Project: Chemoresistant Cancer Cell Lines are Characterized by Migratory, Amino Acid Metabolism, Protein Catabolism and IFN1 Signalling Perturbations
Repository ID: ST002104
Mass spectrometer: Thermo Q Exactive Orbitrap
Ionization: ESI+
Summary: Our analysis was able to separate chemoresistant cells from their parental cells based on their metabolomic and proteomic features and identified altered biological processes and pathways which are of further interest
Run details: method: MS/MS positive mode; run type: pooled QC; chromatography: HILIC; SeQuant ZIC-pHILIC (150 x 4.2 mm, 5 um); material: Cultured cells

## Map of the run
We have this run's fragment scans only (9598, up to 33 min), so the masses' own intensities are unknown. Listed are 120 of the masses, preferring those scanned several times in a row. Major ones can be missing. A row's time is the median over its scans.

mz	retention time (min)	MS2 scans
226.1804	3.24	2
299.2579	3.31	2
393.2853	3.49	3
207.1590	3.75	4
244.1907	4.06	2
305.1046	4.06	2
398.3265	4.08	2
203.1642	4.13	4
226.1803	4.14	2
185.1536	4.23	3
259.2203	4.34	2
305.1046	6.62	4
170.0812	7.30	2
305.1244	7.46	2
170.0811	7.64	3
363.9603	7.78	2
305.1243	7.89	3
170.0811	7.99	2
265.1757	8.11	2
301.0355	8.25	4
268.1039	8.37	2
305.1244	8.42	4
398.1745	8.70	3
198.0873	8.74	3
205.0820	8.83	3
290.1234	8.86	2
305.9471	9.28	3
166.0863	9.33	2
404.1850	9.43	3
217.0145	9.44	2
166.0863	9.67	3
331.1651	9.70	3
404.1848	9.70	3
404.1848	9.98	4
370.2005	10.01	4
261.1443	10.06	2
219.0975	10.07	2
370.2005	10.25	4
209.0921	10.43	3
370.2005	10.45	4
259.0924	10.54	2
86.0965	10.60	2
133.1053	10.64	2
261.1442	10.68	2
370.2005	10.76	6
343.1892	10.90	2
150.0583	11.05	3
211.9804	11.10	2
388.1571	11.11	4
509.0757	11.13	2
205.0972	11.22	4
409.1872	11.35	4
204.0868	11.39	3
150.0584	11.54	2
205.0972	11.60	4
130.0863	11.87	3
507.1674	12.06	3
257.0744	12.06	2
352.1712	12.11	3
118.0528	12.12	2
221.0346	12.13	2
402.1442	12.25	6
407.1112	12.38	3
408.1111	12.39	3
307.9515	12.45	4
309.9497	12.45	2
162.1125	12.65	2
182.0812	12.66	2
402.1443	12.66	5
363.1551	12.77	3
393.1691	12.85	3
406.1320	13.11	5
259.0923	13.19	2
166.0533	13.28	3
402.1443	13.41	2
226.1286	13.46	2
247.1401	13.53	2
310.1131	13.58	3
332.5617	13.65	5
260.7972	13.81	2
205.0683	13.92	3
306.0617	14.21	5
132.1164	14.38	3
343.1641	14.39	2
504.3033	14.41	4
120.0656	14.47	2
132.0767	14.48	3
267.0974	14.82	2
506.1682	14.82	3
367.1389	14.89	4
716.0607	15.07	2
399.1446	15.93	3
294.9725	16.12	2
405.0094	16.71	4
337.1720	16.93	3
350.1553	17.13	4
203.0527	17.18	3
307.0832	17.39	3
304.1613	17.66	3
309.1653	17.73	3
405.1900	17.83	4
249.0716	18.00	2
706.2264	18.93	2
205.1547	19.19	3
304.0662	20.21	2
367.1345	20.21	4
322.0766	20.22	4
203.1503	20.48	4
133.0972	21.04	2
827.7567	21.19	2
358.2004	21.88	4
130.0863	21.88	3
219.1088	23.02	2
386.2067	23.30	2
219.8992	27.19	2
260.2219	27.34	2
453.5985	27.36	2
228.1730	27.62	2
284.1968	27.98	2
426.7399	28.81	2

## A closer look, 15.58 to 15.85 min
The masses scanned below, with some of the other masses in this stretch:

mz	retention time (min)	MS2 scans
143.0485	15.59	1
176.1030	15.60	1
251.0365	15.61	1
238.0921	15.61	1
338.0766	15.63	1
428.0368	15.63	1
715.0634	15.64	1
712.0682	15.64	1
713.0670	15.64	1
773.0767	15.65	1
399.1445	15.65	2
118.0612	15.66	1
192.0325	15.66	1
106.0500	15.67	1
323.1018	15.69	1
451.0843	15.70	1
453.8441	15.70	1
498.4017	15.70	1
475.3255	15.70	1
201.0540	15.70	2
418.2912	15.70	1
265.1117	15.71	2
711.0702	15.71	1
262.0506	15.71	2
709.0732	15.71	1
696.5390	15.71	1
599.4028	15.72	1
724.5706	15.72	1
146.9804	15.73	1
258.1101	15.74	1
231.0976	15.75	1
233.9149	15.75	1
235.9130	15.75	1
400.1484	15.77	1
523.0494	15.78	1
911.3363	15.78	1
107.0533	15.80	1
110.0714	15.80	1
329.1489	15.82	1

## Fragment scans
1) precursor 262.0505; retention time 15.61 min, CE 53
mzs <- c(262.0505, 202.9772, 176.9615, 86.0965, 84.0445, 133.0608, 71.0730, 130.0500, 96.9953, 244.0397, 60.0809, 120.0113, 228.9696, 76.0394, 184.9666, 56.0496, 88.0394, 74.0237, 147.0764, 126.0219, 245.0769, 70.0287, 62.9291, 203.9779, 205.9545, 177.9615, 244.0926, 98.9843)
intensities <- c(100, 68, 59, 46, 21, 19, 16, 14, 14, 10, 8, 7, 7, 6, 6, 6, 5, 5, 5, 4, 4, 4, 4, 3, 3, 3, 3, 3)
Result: Losses from the precursor: H2O to 244.0397, C3H9N to 202.9772. By mass alone: 147.0764 C5H11N2O3+, 130.0500 C5H8NO3+, 88.0394 C3H6NO2+, 84.0445 C4H6NO+, 76.0394 C2H6NO2+, 74.0237 C2H4NO2+, 70.0287 C3H4NO+, 60.0809 C3H10N+, 56.0496 C3H6N+. Often a marker: 84.0445 (glutamate or glutamine fragment); isomers are possible. Tentative formulas, best first: C9H14ClN3O2P+ 0.16.

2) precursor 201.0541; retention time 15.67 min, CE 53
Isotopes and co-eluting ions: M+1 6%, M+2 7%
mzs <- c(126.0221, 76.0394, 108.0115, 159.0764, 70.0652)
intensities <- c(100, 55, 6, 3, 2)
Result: Formula only (level 4): C4H12N2O5S, [M+H]+.
Annotated peaks:
  76.0394 = C2H6NO2+
  108.0115 = C2H6NO2S+ loss of C2H7NO3
  126.0221 = C2H8NO3S+ loss of C2H5NO2

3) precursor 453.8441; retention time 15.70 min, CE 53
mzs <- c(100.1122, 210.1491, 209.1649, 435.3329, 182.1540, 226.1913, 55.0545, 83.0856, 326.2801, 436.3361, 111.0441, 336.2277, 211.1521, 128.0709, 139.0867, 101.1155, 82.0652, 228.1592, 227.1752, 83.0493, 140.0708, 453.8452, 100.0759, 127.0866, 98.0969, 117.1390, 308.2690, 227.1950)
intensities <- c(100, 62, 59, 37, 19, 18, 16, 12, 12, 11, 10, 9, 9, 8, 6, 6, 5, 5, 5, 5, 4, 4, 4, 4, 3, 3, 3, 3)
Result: By mass alone: 139.0867 C7H11N2O+, 128.0709 C6H10NO2+, 111.0441 C6H7O2+, 100.1122 C6H14N+, 83.0856 C6H11+, 82.0652 C5H8N+, 55.0545 C4H7+. The spectrum may be mixed.

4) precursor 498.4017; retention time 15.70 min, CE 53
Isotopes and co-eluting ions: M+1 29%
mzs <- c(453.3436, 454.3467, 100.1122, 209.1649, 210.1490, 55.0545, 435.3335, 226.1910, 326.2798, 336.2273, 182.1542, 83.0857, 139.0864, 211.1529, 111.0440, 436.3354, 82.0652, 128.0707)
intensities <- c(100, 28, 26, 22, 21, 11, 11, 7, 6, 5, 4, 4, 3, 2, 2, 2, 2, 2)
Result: Losses from the precursor: C2H7N to 453.3436. By mass alone: 100.1122 C6H14N+, 55.0545 C4H7+.

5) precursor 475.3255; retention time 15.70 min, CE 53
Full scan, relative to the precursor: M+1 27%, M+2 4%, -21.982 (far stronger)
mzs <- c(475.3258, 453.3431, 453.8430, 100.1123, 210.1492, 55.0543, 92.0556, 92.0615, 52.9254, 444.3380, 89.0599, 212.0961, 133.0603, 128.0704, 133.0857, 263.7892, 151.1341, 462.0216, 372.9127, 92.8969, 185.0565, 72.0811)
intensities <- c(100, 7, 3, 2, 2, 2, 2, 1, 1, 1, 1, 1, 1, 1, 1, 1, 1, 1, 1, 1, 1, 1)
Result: By mass alone: 133.0857 C6H13O3+, 128.0704 C6H10NO2+, 100.1123 C6H14N+, 89.0599 C4H9O2+, 72.0811 C4H10N+, 55.0543 C4H7+. Often a marker: 89.0599 (polyethylene glycol unit); isomers are possible.

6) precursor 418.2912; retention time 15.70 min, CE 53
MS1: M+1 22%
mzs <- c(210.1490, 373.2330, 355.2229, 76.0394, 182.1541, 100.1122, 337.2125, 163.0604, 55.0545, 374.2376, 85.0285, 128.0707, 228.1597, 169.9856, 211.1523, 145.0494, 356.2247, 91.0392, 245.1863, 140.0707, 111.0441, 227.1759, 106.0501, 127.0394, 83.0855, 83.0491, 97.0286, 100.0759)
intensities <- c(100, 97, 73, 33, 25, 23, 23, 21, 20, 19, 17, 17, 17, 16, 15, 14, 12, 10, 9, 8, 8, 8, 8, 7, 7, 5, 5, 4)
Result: Ion formula probably C20H40N3O6+. Confidence 0.68.
Annotated peaks:
  55.0545 = C4H7+
  76.0394 = C2H6NO2+
  83.0491 = C5H7O+
  83.0855 = C6H11+
  85.0285 = C4H5O2+
  91.0392 = C3H7O3+
  97.0286 = C5H5O2+
  100.0759 = C5H10NO+
  100.1122 = C6H14N+
  106.0501 = C3H8NO3+
  111.0441 = C6H7O2+
  127.0394 = C6H7O3+
  128.0707 = C6H10NO2+
  140.0707 = C7H10NO2+
  145.0494 = C6H9O4+
  163.0604 = C6H11O5+
  182.1541 = C11H20NO+
  210.1490 = C12H20NO2+
  227.1759 = C12H23N2O2+
  228.1597 = C12H22NO3+
  245.1863 = C12H25N2O3+
  337.2125 = C18H29N2O4+
  355.2229 = C18H31N2O5+
  373.2330 = C18H33N2O6+ loss of C2H7N

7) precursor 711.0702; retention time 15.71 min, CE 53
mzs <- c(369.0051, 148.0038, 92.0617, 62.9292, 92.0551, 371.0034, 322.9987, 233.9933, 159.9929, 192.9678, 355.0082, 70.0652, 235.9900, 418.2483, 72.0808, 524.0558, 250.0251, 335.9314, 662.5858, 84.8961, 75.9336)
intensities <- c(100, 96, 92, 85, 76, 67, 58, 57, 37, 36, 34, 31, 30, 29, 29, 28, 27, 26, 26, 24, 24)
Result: By mass alone: 72.0808 C4H10N+, 70.0652 C4H8N+. Often a marker: 70.0652 (proline immonium); isomers are possible.

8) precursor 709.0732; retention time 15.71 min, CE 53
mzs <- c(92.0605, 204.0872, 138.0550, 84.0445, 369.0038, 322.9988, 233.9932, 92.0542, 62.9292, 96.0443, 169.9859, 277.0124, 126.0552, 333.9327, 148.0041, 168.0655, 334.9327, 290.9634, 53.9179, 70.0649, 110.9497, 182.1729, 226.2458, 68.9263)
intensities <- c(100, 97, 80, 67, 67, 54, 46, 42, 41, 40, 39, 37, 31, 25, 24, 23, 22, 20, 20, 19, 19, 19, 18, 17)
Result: By mass alone: 168.0655 C8H10NO3+, 138.0550 C7H8NO2+, 126.0552 C6H8NO2+, 96.0443 C5H6NO+, 84.0445 C4H6NO+, 70.0649 C4H8N+. Often a marker: 84.0445 (glutamate or glutamine fragment), 70.0649 (proline immonium); isomers are possible.

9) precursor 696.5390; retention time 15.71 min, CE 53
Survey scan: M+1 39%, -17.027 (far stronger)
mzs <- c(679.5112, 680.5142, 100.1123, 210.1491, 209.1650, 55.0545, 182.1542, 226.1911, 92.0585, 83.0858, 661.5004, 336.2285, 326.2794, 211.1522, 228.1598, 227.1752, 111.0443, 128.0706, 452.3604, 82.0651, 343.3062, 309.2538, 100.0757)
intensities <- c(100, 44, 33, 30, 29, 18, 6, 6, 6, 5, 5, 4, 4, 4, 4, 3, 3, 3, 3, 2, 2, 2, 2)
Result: [M+NH4]+ of C36H66N6O6; a weak lead is O=C1CCCCC(=O)NCCCCCCNC(=O)CCCCC(=O)NCCCCCCNC(=O)CCCCC(=O)NCCCCCCN1 or something close to it. Confidence 0.51.
Structure candidates for C36H66N6O6 [M+NH4]+, most likely first:
  0.36 O=C1CCCCC(=O)NCCCCCCNC(=O)CCCCC(=O)NCCCCCCNC(=O)CCCCC(=O)NCCCCCCN1
  0.64 other
Annotated peaks:
  55.0545 = C4H7+
  83.0858 = C6H11+
  100.1123 = C6H14N+
  182.1542 = C11H20NO+
  209.1650 = C12H21N2O+
  210.1491 = C12H20NO2+
  226.1911 = C12H24N3O+
  336.2285 = C18H30N3O3+
  661.5004 = C36H65N6O5+ loss of H2O + NH3
  679.5112 = C36H67N6O6+ loss of NH3

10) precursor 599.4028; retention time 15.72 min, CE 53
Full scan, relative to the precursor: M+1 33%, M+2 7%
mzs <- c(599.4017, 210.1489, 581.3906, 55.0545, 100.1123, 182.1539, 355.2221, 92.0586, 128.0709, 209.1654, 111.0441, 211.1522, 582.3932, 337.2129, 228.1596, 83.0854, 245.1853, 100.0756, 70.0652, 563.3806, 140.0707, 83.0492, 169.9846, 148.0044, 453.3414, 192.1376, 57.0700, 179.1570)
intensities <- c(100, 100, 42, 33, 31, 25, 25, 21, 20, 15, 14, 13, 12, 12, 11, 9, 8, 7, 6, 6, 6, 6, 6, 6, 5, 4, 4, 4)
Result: By mass alone: 140.0707 C7H10NO2+, 128.0709 C6H10NO2+, 111.0441 C6H7O2+, 100.1123 C6H14N+, 100.0756 C5H10NO+, 83.0854 C6H11+, 83.0492 C5H7O+, 70.0652 C4H8N+, 55.0545 C4H7+. Tentative formulas, best first: C30H55N4O8+ 0.14.

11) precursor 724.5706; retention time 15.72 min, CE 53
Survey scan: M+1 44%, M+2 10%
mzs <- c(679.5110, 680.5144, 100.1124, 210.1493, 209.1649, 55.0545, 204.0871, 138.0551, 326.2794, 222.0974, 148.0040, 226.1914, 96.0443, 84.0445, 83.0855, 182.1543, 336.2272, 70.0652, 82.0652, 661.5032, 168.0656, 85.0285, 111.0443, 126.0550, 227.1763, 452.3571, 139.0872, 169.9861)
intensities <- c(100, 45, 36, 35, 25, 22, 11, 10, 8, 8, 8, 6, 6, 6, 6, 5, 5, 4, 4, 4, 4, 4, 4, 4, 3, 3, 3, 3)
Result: By mass alone: 138.0551 C7H8NO2+, 100.1124 C6H14N+, 96.0443 C5H6NO+, 84.0445 C4H6NO+, 83.0855 C6H11+, 55.0545 C4H7+.

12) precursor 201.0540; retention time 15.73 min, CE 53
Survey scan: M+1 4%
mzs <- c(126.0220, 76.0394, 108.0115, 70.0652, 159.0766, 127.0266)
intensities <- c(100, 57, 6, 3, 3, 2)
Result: Losses from the precursor: C2H5NO2 to 126.0220. Tentative formulas, best first: C4H13N2O5S+ 0.80. If right, neutral C4H12N2O5S, [M+H]+. Assuming C4H13N2O5S+: peaks explained: 126.0220 C2H8NO3S+, 108.0115 C2H6NO2S+, 76.0394 C2H6NO2+.

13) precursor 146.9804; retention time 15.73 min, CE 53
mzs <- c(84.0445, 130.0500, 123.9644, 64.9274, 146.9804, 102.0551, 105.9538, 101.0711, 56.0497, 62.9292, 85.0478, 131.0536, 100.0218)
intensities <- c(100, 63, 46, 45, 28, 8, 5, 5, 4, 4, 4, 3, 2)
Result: No confident match or formula. The spectrum may be mixed.

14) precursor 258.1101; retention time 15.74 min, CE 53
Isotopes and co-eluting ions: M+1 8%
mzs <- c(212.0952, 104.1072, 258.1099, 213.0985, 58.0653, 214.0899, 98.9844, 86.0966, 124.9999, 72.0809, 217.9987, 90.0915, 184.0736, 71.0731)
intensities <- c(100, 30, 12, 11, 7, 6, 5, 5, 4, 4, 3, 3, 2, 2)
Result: The ion is C8H21NO6P+. Some main peaks are unassigned, so the spectrum may be mixed.

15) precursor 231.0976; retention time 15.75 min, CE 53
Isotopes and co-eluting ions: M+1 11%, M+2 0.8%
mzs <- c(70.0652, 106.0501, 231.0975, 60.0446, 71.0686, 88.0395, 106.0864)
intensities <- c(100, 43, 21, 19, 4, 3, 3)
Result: The ion is C9H15N2O5+. Confidence 0.98. Class: Carboxylic acids and derivatives.
Structure candidates for C9H14N2O5 [M+H]+, most likely first:
  0.47 H-Pro-Asp-OH, O=C(O)CC(NC(=O)C1CCCN1)C(=O)O
  0.53 other
Annotated peaks:
  60.0446 = C2H6NO+
  70.0652 = C4H8N+
  106.0501 = C3H8NO3+
  231.0975 = C9H15N2O5+ precursor

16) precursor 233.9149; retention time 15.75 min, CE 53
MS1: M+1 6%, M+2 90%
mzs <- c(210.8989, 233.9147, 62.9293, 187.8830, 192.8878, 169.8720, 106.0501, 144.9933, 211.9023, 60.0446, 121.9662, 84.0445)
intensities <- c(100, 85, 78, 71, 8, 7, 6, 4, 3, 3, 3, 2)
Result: Likely inorganic or metal-containing ion. Confidence 0.80.

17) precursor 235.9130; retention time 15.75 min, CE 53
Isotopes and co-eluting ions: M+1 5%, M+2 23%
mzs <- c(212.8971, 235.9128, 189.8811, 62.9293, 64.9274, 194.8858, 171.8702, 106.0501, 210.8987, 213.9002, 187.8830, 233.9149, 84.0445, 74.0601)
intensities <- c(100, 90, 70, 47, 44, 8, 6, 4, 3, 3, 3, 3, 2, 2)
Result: Likely inorganic or metal-containing ion. Confidence 0.80.

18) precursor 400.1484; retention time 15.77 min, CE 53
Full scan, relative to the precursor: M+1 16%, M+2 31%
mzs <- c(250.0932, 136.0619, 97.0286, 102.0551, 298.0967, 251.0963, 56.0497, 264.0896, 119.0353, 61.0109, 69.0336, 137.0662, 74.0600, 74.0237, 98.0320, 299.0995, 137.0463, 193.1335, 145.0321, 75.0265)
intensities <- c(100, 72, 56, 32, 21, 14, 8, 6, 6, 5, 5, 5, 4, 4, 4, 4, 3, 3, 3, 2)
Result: The ion is C15H23N6O5S+. Confidence 0.98. Class: 5'-deoxyribonucleosides. What was isolated is the M+1 isotope of that ion.

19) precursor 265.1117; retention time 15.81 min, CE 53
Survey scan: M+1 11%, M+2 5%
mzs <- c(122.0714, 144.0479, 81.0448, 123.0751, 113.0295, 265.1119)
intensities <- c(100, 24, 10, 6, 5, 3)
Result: [M]+, C12H17N4OS, Cc1ncc(C[n+]2csc(CCO)c2C)c(=N)[nH]1, Thiamine [level 2] Isomers are not excluded. Compound class: Organoheterocyclic compounds > Diazines.
Annotated peaks:
  81.0448 = C4H5N2+
  122.0714 = C6H8N3+ from *Cc1cnc(C)[nH]c1=N
  144.0479 = C6H10NOS+
  265.1119 = C12H17N4OS+ precursor

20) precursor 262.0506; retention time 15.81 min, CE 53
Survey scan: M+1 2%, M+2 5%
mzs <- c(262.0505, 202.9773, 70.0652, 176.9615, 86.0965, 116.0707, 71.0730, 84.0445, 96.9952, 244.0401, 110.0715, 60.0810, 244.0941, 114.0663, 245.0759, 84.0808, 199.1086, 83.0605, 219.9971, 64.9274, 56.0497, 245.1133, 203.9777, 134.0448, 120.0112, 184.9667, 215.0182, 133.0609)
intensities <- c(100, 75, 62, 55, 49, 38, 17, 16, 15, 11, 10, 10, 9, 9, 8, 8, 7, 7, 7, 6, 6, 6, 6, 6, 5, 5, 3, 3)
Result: Losses from the precursor: H2O to 244.0401, C3H9N to 202.9773. By mass alone: 116.0707 C5H10NO2+, 114.0663 C4H8N3O+, 110.0715 C5H8N3+, 84.0808 C5H10N+, 84.0445 C4H6NO+, 83.0605 C4H7N2+, 70.0652 C4H8N+, 60.0810 C3H10N+, 56.0497 C3H6N+. Often a marker: 84.0445 (glutamate or glutamine fragment), 70.0652 (proline immonium); isomers are possible. Tentative formulas, best first: C6H17NO6PS+ 0.20; C11H13NNaO3S+ 0.15; C8H17KNO4S+ 0.08.

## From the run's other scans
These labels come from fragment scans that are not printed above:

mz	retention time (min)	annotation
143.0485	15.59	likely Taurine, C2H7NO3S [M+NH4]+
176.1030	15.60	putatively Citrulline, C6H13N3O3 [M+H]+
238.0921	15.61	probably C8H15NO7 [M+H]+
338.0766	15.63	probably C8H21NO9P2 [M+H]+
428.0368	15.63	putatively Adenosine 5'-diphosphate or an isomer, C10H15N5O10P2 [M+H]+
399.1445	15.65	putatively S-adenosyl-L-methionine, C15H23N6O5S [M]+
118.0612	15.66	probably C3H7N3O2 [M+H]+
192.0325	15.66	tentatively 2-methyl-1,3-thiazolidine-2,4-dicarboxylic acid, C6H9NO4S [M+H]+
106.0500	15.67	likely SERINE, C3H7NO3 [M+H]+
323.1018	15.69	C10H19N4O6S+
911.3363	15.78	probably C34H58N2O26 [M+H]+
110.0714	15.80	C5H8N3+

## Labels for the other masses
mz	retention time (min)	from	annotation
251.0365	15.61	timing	probably [2M+H]+ of the molecule that gives 143.0485 (likely Taurine)
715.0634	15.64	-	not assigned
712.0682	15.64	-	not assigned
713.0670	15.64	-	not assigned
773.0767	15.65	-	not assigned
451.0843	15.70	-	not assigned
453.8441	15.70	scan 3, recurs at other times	not assigned (perhaps background, or a peak's tail)
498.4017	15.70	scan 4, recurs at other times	not assigned (perhaps background, or a peak's tail)
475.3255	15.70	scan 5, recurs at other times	not assigned (perhaps background, or a peak's tail)
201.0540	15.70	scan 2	probably C4H12N2O5S [M+H]+
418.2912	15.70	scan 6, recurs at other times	tentatively C20H40N3O6+ (perhaps background, or a peak's tail)
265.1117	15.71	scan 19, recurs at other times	putatively Thiamine, C12H17N4OS [M]+ (perhaps background, or a peak's tail)
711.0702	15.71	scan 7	not assigned
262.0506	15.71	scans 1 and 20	not assigned
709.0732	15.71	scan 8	not assigned
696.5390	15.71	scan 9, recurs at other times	tentatively O=C1CCCCC(=O)NCCCCCCNC(=O)CCCCC(=O)NCCCCCCNC(=O)CCCCC(=O)NCCCCCCN1 or an isomer, C36H66N6O6 [M+NH4]+, usually a lab contaminant (perhaps background, or a peak's tail)
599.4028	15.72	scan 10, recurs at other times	not assigned (perhaps background, or a peak's tail)
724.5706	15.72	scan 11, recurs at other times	not assigned (perhaps background, or a peak's tail)
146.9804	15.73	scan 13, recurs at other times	not assigned (perhaps background, or a peak's tail)
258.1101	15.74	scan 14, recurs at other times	probably C8H21NO6P+ (the spectrum may be mixed) (perhaps background, or a peak's tail)
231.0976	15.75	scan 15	C9H15N2O5+
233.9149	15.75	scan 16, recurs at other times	probably an inorganic or metal-containing ion (perhaps background, or a peak's tail)
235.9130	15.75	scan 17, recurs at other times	probably an inorganic or metal-containing ion (perhaps background, or a peak's tail)
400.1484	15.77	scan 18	perhaps an isotope peak of C15H23N6O5S+
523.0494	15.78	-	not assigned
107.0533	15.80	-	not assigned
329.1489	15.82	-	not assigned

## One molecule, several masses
- At 15.59 min, 2 masses probably come from one molecule, likely Taurine (C2H7NO3S): 143.0485 [M+NH4]+ and 251.0365 [2M+H]+.